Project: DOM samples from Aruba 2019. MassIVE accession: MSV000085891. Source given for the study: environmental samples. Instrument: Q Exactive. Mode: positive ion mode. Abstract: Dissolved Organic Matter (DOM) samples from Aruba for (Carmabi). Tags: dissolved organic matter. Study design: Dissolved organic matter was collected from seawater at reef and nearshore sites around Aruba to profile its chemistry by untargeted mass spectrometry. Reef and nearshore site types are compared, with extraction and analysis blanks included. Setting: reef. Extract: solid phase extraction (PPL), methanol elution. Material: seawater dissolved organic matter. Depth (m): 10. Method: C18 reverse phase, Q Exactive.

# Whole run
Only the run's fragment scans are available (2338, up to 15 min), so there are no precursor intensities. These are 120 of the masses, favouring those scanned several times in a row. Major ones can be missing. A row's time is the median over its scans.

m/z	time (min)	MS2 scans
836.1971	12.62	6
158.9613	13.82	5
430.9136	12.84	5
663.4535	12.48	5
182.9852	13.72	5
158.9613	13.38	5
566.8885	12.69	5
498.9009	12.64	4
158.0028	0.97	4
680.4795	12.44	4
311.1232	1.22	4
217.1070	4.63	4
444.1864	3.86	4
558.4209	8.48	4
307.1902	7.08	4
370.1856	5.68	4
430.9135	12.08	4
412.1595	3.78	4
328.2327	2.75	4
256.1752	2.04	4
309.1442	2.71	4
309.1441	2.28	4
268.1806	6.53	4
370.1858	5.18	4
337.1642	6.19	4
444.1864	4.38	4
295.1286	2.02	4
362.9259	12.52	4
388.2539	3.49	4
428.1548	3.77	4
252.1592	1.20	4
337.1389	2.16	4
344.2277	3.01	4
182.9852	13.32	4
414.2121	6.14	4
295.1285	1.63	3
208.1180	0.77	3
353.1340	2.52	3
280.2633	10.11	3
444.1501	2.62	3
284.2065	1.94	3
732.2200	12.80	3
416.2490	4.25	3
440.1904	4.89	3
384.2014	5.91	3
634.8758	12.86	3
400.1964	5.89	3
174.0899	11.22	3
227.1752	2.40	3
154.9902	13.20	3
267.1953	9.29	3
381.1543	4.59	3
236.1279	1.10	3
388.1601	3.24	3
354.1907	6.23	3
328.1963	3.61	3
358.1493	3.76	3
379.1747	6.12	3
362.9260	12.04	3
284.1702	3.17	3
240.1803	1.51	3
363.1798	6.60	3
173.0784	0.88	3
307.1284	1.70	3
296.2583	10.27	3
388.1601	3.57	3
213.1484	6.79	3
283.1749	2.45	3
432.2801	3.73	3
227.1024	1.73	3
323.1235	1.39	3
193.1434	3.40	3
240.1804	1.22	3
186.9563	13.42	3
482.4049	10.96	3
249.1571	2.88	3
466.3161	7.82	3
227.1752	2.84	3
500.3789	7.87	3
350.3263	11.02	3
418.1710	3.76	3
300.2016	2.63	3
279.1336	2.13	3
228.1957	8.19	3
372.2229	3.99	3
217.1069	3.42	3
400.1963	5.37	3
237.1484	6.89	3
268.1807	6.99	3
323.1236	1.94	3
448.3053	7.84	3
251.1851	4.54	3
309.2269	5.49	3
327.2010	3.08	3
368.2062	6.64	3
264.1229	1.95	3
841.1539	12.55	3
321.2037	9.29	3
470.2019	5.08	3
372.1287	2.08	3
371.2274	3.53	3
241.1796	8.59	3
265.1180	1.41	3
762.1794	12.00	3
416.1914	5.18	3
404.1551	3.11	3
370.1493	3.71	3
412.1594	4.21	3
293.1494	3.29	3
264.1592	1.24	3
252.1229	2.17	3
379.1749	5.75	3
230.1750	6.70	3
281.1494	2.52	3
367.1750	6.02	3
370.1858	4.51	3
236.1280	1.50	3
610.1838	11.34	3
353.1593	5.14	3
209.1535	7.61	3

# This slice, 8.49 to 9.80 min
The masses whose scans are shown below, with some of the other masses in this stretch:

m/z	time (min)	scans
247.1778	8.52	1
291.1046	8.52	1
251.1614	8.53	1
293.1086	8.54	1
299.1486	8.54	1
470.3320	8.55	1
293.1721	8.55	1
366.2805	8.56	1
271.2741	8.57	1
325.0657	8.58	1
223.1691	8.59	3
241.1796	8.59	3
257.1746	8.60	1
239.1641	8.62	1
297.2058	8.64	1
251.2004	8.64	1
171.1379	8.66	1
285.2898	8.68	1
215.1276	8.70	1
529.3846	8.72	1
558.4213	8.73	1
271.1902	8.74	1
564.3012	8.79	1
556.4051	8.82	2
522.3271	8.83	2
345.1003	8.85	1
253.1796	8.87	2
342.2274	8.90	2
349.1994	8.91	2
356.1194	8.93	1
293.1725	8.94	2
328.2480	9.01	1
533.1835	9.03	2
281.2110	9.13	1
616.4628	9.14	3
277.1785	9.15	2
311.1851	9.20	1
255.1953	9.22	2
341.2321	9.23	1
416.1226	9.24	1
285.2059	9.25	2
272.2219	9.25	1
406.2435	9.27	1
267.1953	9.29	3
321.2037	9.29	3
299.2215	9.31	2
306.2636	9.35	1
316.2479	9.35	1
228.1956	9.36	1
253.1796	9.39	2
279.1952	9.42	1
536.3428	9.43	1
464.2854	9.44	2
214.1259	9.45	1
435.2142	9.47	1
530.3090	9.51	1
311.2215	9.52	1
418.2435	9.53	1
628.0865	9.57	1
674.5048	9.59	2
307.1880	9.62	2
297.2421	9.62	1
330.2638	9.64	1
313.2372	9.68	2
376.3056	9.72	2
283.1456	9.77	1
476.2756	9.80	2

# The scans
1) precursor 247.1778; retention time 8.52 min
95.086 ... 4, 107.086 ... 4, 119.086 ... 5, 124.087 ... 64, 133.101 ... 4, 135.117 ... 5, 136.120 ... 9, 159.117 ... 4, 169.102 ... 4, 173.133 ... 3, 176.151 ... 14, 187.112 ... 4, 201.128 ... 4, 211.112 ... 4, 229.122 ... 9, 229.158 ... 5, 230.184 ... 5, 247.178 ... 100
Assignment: Fragments with one fitting formula: 135.117 C10H15+, 107.086 C8H11+, 95.086 C7H11+. No formula scored well. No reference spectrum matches.

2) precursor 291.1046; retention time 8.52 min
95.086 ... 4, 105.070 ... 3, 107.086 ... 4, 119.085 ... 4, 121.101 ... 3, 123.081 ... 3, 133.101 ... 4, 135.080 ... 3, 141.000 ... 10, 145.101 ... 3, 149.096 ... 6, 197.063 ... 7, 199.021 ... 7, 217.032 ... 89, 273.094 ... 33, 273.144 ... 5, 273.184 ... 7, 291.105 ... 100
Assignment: Ion formula probably C16H19O3S+. Confidence 0.79.
Peak assignments:
- 291.105 = precursor
- 273.094 = C16H17O2S+
- 217.032 = C12H9O2S+
- 197.063 = C10H13O2S+
- 149.096 = C10H13O+
- 141.000 = C6H5O2S+
- 133.101 = C10H13+
- 119.085 = C9H11+
- 95.086 = C7H11+

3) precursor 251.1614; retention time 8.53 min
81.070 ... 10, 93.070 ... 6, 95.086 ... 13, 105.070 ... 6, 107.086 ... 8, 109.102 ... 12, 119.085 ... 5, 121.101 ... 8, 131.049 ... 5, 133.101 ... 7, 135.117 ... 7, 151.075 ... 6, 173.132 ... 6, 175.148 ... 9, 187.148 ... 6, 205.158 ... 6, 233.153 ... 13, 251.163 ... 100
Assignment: Likely formula C13H24O3 ([M+Na]+, ion C13H24NaO3+). This ion alone may not settle the call. Confidence 0.88.
Peak assignments:
- 251.163 = precursor
- 175.148 = C13H19+
- 173.132 = C13H17+
- 135.117 = C10H15+
- 133.101 = C10H13+
- 121.101 = C9H13+
- 119.085 = C9H11+
- 109.102 = C8H13+
- 107.086 = C8H11+
- 105.070 = C8H9+
- 95.086 = C7H11+
- 93.070 = C7H9+
- 81.070 = C6H9+

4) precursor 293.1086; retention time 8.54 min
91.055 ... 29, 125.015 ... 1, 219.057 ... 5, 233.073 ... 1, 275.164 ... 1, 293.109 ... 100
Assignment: C19H17OP, seen as [M+H]+; assigned to Benzyldiphenylphosphine oxide, O=P(Cc1ccccc1)(c1ccccc1)c1ccccc1.

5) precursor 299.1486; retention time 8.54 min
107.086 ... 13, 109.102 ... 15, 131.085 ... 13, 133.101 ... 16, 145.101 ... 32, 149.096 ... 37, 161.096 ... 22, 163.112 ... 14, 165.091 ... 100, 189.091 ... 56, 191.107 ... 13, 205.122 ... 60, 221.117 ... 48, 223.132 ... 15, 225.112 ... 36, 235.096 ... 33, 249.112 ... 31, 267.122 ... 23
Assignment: Likely formula C15H22O6 ([M+H]+, ion C15H23O6+). Confidence 0.97.
Peak assignments:
- 267.122 = C14H19O5+
- 249.112 = C14H17O4+
- 235.096 = C13H15O4+
- 225.112 = C12H17O4+
- 223.132 = C13H19O3+
- 221.117 = C13H17O3+
- 205.122 = C13H17O2+
- 191.107 = C12H15O2+
- 189.091 = C12H13O2+
- 165.091 = C10H13O2+
- 163.112 = C11H15O+
- 161.096 = C11H13O+
- 149.096 = C10H13O+
- 145.101 = C11H13+
- 133.101 = C10H13+
- 131.085 = C10H11+
- 109.102 = C8H13+
- 107.086 = C8H11+

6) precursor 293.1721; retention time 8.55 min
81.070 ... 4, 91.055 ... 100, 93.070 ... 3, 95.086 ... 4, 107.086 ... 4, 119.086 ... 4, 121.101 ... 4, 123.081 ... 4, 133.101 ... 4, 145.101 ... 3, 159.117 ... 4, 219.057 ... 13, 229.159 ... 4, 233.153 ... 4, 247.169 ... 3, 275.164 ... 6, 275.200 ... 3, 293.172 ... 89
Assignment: Likely formula C15H26O4 ([M+Na]+, ion C15H26NaO4+). Confidence 0.86.
Peak assignments:
- 293.172 = precursor
- 133.101 = C10H13+
- 123.081 = C8H11O+
- 121.101 = C9H13+
- 119.086 = C9H11+
- 107.086 = C8H11+
- 91.055 = C7H7+

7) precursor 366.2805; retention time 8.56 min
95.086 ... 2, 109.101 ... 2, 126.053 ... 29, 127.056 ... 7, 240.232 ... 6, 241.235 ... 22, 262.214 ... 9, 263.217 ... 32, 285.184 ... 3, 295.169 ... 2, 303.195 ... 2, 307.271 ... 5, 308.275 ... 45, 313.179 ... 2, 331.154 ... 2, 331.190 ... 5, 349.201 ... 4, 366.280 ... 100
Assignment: Ion formula probably C19H38N2NaO3+. What was isolated is the M+1 isotope of that ion.

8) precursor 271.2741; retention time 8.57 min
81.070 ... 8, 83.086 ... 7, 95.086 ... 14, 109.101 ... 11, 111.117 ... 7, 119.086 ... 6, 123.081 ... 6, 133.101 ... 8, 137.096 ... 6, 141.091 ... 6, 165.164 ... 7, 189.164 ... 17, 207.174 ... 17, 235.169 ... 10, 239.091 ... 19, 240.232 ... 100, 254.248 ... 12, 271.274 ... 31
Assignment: Likely formula C16H34N2O ([M+H]+, ion C16H35N2O+). Confidence 0.95.
Peak assignments:
- 271.274 = precursor
- 254.248 = C16H32NO+
- 240.232 = C15H30NO+
- 137.096 = C9H13O+
- 133.101 = C10H13+
- 123.081 = C8H11O+
- 119.086 = C9H11+
- 111.117 = C8H15+
- 109.101 = C8H13+
- 95.086 = C7H11+
- 83.086 = C6H11+
- 81.070 = C6H9+

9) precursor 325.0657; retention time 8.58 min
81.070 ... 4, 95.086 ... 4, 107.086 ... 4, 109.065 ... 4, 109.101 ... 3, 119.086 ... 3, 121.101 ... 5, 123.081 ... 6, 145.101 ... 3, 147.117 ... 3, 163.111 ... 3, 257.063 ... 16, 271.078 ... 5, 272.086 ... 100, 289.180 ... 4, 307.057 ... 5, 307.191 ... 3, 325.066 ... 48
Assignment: Ion formula probably C16H18ClO3S+. Confidence 0.61.
Peak assignments:
- 325.066 = precursor
- 307.057 = C16H16ClO2S+
- 272.086 = C16H16O2S+•
- 257.063 = C15H13O2S+
- 123.081 = C8H11O+
- 121.101 = C9H13+
- 109.065 = C7H9O+
- 95.086 = C7H11+

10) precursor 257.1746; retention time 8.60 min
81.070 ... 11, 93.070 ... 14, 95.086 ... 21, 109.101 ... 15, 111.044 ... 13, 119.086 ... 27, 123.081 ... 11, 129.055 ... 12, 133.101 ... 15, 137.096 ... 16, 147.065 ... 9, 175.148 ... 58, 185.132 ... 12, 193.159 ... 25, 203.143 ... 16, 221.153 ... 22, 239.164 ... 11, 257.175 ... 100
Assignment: Likely formula C14H24O4 ([M+H]+, ion C14H25O4+). Confidence 0.96.
Peak assignments:
- 257.175 = precursor
- 239.164 = C14H23O3+
- 221.153 = C14H21O2+
- 203.143 = C14H19O+
- 193.159 = C13H21O+
- 185.132 = C14H17+
- 175.148 = C13H19+
- 147.065 = C6H11O4+
- 137.096 = C9H13O+
- 133.101 = C10H13+
- 129.055 = C6H9O3+
- 123.081 = C8H11O+
- 119.086 = C9H11+
- 111.044 = C6H7O2+
- 109.101 = C8H13+
- 95.086 = C7H11+
- 93.070 = C7H9+
- 81.070 = C6H9+

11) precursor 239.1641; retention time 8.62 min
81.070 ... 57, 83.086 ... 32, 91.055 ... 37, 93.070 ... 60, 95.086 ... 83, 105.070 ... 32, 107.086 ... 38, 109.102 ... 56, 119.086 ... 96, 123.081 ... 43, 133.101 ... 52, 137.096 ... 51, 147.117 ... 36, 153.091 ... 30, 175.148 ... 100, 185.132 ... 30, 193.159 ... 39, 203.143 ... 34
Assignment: Appears at about the same time as scan 10, and together they fit one molecule, C14H24O4, as [M+H]+ there and [M+H-H2O]+ here. The ion is then C14H23O3+.
Peak assignments:
- 203.143 = C14H19O+
- 193.159 = C13H21O+
- 185.132 = C14H17+
- 175.148 = C13H19+
- 147.117 = C11H15+
- 137.096 = C9H13O+
- 133.101 = C10H13+
- 123.081 = C8H11O+
- 119.086 = C9H11+
- 109.102 = C8H13+
- 107.086 = C8H11+
- 105.070 = C8H9+
- 95.086 = C7H11+
- 93.070 = C7H9+
- 91.055 = C7H7+
- 83.086 = C6H11+
- 81.070 = C6H9+

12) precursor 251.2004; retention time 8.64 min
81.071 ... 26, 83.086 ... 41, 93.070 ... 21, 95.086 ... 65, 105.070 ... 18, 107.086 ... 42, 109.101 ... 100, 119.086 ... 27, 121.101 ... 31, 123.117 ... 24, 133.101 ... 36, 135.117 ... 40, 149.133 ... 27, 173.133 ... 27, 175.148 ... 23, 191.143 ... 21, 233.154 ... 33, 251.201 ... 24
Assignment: Ion formula C16H27O2+; adduct and structure open. Confidence 1.00.
Peak assignments:
- 251.201 = precursor
- 191.143 = C13H19O+
- 175.148 = C13H19+
- 173.133 = C13H17+
- 149.133 = C11H17+
- 135.117 = C10H15+
- 133.101 = C10H13+
- 123.117 = C9H15+
- 121.101 = C9H13+
- 119.086 = C9H11+
- 109.101 = C8H13+
- 107.086 = C8H11+
- 105.070 = C8H9+
- 95.086 = C7H11+
- 93.070 = C7H9+
- 83.086 = C6H11+
- 81.071 = C6H9+

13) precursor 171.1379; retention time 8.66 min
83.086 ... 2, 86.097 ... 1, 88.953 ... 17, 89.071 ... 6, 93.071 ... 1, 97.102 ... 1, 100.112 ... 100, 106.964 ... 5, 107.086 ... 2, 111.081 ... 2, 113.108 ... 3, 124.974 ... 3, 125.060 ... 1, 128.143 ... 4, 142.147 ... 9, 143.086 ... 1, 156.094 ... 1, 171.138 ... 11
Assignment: Likely formula C10H18O2 ([M+H]+, ion C10H19O2+). Some main peaks are unassigned, so the spectrum may be mixed.

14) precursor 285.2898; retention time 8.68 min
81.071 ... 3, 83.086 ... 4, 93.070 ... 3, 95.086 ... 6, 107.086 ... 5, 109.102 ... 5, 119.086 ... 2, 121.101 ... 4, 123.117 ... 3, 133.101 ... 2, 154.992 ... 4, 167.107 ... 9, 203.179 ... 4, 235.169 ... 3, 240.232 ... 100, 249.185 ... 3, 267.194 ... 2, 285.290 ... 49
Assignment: Likely N-[3-(Dimethylamino)propyl]dodecanamide, CCCCCCCCCCCC(=O)NCCCN(C)C or a close isomer (C17H36N2O, [M+H]+). Confidence 0.73.
Peak assignments:
- 285.290 = precursor
- 240.232 = C15H30NO+
- 121.101 = C9H13+
- 109.102 = C8H13+
- 107.086 = C8H11+
- 95.086 = C7H11+
- 83.086 = C6H11+

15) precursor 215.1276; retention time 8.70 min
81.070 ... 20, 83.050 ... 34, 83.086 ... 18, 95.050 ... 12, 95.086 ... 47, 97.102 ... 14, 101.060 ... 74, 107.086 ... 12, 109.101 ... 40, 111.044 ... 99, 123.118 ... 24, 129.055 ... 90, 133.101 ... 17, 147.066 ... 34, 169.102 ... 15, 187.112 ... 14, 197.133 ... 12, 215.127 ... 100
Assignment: Likely formula C11H18O4 ([M+H]+, ion C11H19O4+). Confidence 0.82.
Peak assignments:
- 215.127 = precursor
- 147.066 = C6H11O4+
- 133.101 = C10H13+
- 129.055 = C6H9O3+
- 123.118 = C9H15+
- 111.044 = C6H7O2+
- 109.101 = C8H13+
- 107.086 = C8H11+
- 101.060 = C5H9O2+
- 97.102 = C7H13+
- 95.086 = C7H11+
- 95.050 = C6H7O+
- 83.086 = C6H11+
- 83.050 = C5H7O+
- 81.070 = C6H9+

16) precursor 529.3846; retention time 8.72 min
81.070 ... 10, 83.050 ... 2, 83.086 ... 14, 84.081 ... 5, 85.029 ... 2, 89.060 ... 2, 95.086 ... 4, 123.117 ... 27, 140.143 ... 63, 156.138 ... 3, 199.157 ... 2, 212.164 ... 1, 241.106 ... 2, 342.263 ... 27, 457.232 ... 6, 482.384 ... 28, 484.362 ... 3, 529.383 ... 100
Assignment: Ion formula probably C28H53N2O7+. Confidence 0.58.
Peak assignments:
- 529.383 = precursor
- 342.263 = C19H36NO4+
- 156.138 = C9H18NO+
- 140.143 = C9H18N+
- 123.117 = C9H15+
- 95.086 = C7H11+
- 84.081 = C5H10N+
- 83.086 = C6H11+
- 81.070 = C6H9+

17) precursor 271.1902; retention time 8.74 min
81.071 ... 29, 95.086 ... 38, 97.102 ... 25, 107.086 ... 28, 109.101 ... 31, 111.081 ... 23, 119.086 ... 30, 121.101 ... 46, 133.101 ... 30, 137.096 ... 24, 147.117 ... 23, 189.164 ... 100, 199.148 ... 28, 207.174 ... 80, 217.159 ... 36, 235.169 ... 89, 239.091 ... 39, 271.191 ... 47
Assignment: Likely formula C15H26O4 ([M+H]+, ion C15H27O4+). Confidence 0.84. Likely class: Fatty Acyls.
Peak assignments:
- 271.191 = precursor
- 235.169 = C15H23O2+
- 217.159 = C15H21O+
- 207.174 = C14H23O+
- 199.148 = C15H19+
- 189.164 = C14H21+
- 147.117 = C11H15+
- 137.096 = C9H13O+
- 133.101 = C10H13+
- 121.101 = C9H13+
- 119.086 = C9H11+
- 111.081 = C7H11O+
- 109.101 = C8H13+
- 107.086 = C8H11+
- 97.102 = C7H13+
- 95.086 = C7H11+
- 81.071 = C6H9+

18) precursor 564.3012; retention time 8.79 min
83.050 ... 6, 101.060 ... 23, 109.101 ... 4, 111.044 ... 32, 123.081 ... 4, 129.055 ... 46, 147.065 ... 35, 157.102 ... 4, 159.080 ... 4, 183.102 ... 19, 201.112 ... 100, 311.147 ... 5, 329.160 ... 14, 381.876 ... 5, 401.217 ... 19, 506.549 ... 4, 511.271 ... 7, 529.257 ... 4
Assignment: Likely formula C26H42O12 ([M+NH4]+, ion C26H46NO12+). Confidence 0.98.
Possible structures for C26H42O12 [M+NH4]+ (probability):
- O=C(O)CCCCC(=O)OCCCCOC(=O)CCCCC(=O)OCCCCOC(=O)CCCCC(=O)O (in silico) (0.18)
- other (0.82)
Peak assignments:
- 401.217 = C20H33O8+
- 329.160 = C16H25O7+
- 201.112 = C10H17O4+
- 183.102 = C10H15O3+
- 159.080 = C11H11O+
- 157.102 = C12H13+
- 147.065 = C6H11O4+
- 129.055 = C6H9O3+
- 123.081 = C8H11O+
- 111.044 = C6H7O2+
- 109.101 = C8H13+
- 101.060 = C5H9O2+
- 83.050 = C5H7O+

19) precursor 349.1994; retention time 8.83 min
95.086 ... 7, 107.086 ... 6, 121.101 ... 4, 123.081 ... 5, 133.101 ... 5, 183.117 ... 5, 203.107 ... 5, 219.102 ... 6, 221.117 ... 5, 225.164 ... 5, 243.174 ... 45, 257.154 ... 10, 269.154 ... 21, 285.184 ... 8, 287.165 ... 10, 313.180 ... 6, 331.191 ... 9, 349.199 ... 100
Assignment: Neutral losses: H2O to 331.191, 2 H2O to 313.180, CH2O2 + H2O to 285.184. Fragments with one fitting formula: 133.101 C10H13+, 123.081 C8H11O+, 121.101 C9H13+, 107.086 C8H11+, 95.086 C7H11+. No formula scored well. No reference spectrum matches.

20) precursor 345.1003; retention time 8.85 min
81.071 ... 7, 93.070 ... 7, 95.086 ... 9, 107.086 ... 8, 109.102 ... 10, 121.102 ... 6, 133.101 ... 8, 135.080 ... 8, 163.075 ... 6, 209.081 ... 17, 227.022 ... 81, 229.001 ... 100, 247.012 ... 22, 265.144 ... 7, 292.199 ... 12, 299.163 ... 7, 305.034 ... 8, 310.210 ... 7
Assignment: Fragments with one fitting formula: 135.080 C9H11O+, 133.101 C10H13+, 121.102 C9H13+, 109.102 C8H13+, 107.086 C8H11+, 95.086 C7H11+, 93.070 C7H9+. No formula scored well. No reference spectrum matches.

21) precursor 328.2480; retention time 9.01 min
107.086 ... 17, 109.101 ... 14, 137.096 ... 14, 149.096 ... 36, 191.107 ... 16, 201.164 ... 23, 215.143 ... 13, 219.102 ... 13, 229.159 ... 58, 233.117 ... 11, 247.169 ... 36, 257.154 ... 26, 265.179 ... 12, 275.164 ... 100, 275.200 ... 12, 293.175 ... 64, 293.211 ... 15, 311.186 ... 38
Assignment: Ion formula probably C18H34NO4+. Confidence 0.59.
Peak assignments:
- 293.211 = C18H29O3+
- 275.200 = C18H27O2+
- 265.179 = C16H25O3+
- 247.169 = C16H23O2+
- 229.159 = C16H21O+
- 215.143 = C15H19O+
- 201.164 = C15H21+
- 149.096 = C10H13O+
- 137.096 = C9H13O+
- 109.101 = C8H13+
- 107.086 = C8H11+

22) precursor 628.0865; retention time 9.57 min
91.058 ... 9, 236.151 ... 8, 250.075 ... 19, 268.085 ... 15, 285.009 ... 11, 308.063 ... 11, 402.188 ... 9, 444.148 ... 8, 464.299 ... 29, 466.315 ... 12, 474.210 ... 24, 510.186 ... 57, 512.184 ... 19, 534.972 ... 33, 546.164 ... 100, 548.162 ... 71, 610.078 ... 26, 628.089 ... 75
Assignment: Neutral losses: H2O to 610.078. No formula scored well. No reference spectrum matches.

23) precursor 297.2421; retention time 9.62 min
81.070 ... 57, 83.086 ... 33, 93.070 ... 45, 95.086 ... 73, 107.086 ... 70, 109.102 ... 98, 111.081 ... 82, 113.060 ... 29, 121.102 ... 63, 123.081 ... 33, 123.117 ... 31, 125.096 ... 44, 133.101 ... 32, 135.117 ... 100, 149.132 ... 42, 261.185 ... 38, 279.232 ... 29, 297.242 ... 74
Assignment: A weak lead: FA 18:2;O, C18H32O3, [M+H]+. Confidence 0.53.
Peak assignments:
- 297.242 = precursor
- 279.232 = C18H31O2+
- 149.132 = C11H17+
- 135.117 = C10H15+
- 133.101 = C10H13+
- 125.096 = C8H13O+
- 123.117 = C9H15+
- 123.081 = C8H11O+
- 121.102 = C9H13+
- 113.060 = C6H9O2+
- 111.081 = C7H11O+
- 109.102 = C8H13+
- 107.086 = C8H11+
- 95.086 = C7H11+
- 93.070 = C7H9+
- 83.086 = C6H11+
- 81.070 = C6H9+

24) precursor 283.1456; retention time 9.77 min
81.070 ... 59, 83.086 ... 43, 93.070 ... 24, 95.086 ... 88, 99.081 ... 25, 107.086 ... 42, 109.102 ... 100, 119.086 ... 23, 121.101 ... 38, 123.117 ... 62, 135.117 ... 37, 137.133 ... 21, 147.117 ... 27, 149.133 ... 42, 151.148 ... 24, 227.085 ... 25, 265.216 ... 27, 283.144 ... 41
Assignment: Fragments with one fitting formula: 151.148 C11H19+, 149.133 C11H17+, 147.117 C11H15+, 137.133 C10H17+, 135.117 C10H15+, 123.117 C9H15+, 121.101 C9H13+, 119.086 C9H11+, 109.102 C8H13+, 107.086 C8H11+, 99.081 C6H11O+, 95.086 C7H11+, 93.070 C7H9+, 81.070 C6H9+. Ranked ion formulas (unconfirmed): C16H24ClO2+, score 0.19. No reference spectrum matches.

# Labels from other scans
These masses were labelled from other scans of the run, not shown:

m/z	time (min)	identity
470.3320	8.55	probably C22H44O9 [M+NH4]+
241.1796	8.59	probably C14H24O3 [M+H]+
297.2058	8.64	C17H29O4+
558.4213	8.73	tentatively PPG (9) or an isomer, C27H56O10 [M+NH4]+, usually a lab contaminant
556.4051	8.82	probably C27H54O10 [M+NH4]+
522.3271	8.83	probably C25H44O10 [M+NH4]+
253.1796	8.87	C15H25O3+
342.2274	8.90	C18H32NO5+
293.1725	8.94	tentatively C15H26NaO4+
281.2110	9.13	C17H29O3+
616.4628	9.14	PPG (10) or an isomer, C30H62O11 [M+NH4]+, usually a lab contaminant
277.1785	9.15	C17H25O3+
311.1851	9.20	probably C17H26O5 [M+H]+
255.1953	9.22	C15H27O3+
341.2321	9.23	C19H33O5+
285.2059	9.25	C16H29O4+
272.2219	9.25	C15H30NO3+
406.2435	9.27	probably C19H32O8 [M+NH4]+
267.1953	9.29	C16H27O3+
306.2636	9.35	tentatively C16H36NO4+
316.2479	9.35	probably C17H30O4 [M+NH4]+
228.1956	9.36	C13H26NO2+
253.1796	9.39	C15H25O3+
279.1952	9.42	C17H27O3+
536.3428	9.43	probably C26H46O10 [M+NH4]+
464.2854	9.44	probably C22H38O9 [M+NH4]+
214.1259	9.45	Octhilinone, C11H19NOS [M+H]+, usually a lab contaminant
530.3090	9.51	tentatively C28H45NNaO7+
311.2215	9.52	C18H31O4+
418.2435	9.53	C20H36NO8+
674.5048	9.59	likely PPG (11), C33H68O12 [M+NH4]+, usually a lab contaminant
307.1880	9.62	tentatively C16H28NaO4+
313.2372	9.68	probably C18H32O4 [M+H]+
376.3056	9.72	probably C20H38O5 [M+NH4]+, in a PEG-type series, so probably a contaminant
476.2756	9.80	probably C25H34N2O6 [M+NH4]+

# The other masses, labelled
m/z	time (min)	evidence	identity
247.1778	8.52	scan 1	not assigned
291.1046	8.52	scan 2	tentatively C16H19O3S+
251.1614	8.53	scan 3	probably C13H24O3 [M+Na]+
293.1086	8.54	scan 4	likely Benzyldiphenylphosphine oxide, C19H17OP [M+H]+, usually a lab contaminant
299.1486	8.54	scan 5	probably C15H22O6 [M+H]+
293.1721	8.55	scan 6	probably C15H26O4 [M+Na]+
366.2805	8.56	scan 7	perhaps an isotope peak of C19H38N2NaO3+
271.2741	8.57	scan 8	probably C16H34N2O [M+H]+
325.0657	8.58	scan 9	tentatively C16H18ClO3S+
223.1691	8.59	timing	probably [M+H-H2O]+ of the molecule that gives 241.1796 (C14H24O3)
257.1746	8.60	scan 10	probably C14H24O4 [M+H]+
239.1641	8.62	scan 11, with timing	probably [M+H-H2O]+ of the molecule that gives 257.1746 (C14H24O4)
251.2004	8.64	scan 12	C16H27O2+
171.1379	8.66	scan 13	probably C10H18O2 [M+H]+ (the spectrum may be mixed)
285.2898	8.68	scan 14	likely N-[3-(Dimethylamino)propyl]dodecanamide or an isomer, C17H36N2O [M+H]+, usually a lab contaminant
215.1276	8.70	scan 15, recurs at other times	probably C11H18O4 [M+H]+ (perhaps background, or a peak's tail)
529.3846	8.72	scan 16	tentatively C28H53N2O7+
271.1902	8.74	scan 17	probably C15H26O4 [M+H]+
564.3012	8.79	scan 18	probably C26H42O12 [M+NH4]+
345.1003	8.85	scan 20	not assigned
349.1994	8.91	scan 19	not assigned
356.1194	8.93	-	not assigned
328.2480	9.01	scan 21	tentatively C18H34NO4+
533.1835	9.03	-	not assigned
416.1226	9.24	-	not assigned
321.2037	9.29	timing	probably [M+Na]+ of the molecule that gives 316.2479 (C17H30O4)
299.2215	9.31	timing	probably [M+H]+ of the molecule that gives 316.2479 (C17H30O4)
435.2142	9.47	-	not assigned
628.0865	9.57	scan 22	not assigned
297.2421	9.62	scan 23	tentatively FA 18:2;O, C18H32O3 [M+H]+
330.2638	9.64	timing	probably [M+NH4]+ of the molecule that gives 313.2372 (C18H32O4)
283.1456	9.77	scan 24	not assigned

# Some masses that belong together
- At 8.59 min, 2 masses probably come from one molecule, C14H24O3: 241.1796 [M+H]+ and 223.1691 [M+H-H2O]+.
- At 8.60 min, 2 masses probably come from one molecule, C14H24O4: 257.1746 [M+H]+ and 239.1641 [M+H-H2O]+.
- At 9.35 min, 3 masses probably come from one molecule, C17H30O4: 316.2479 [M+NH4]+, 299.2215 [M+H]+ and 321.2037 [M+Na]+.
- At 9.68 min, 2 masses probably come from one molecule, C18H32O4: 313.2372 [M+H]+ and 330.2638 [M+NH4]+.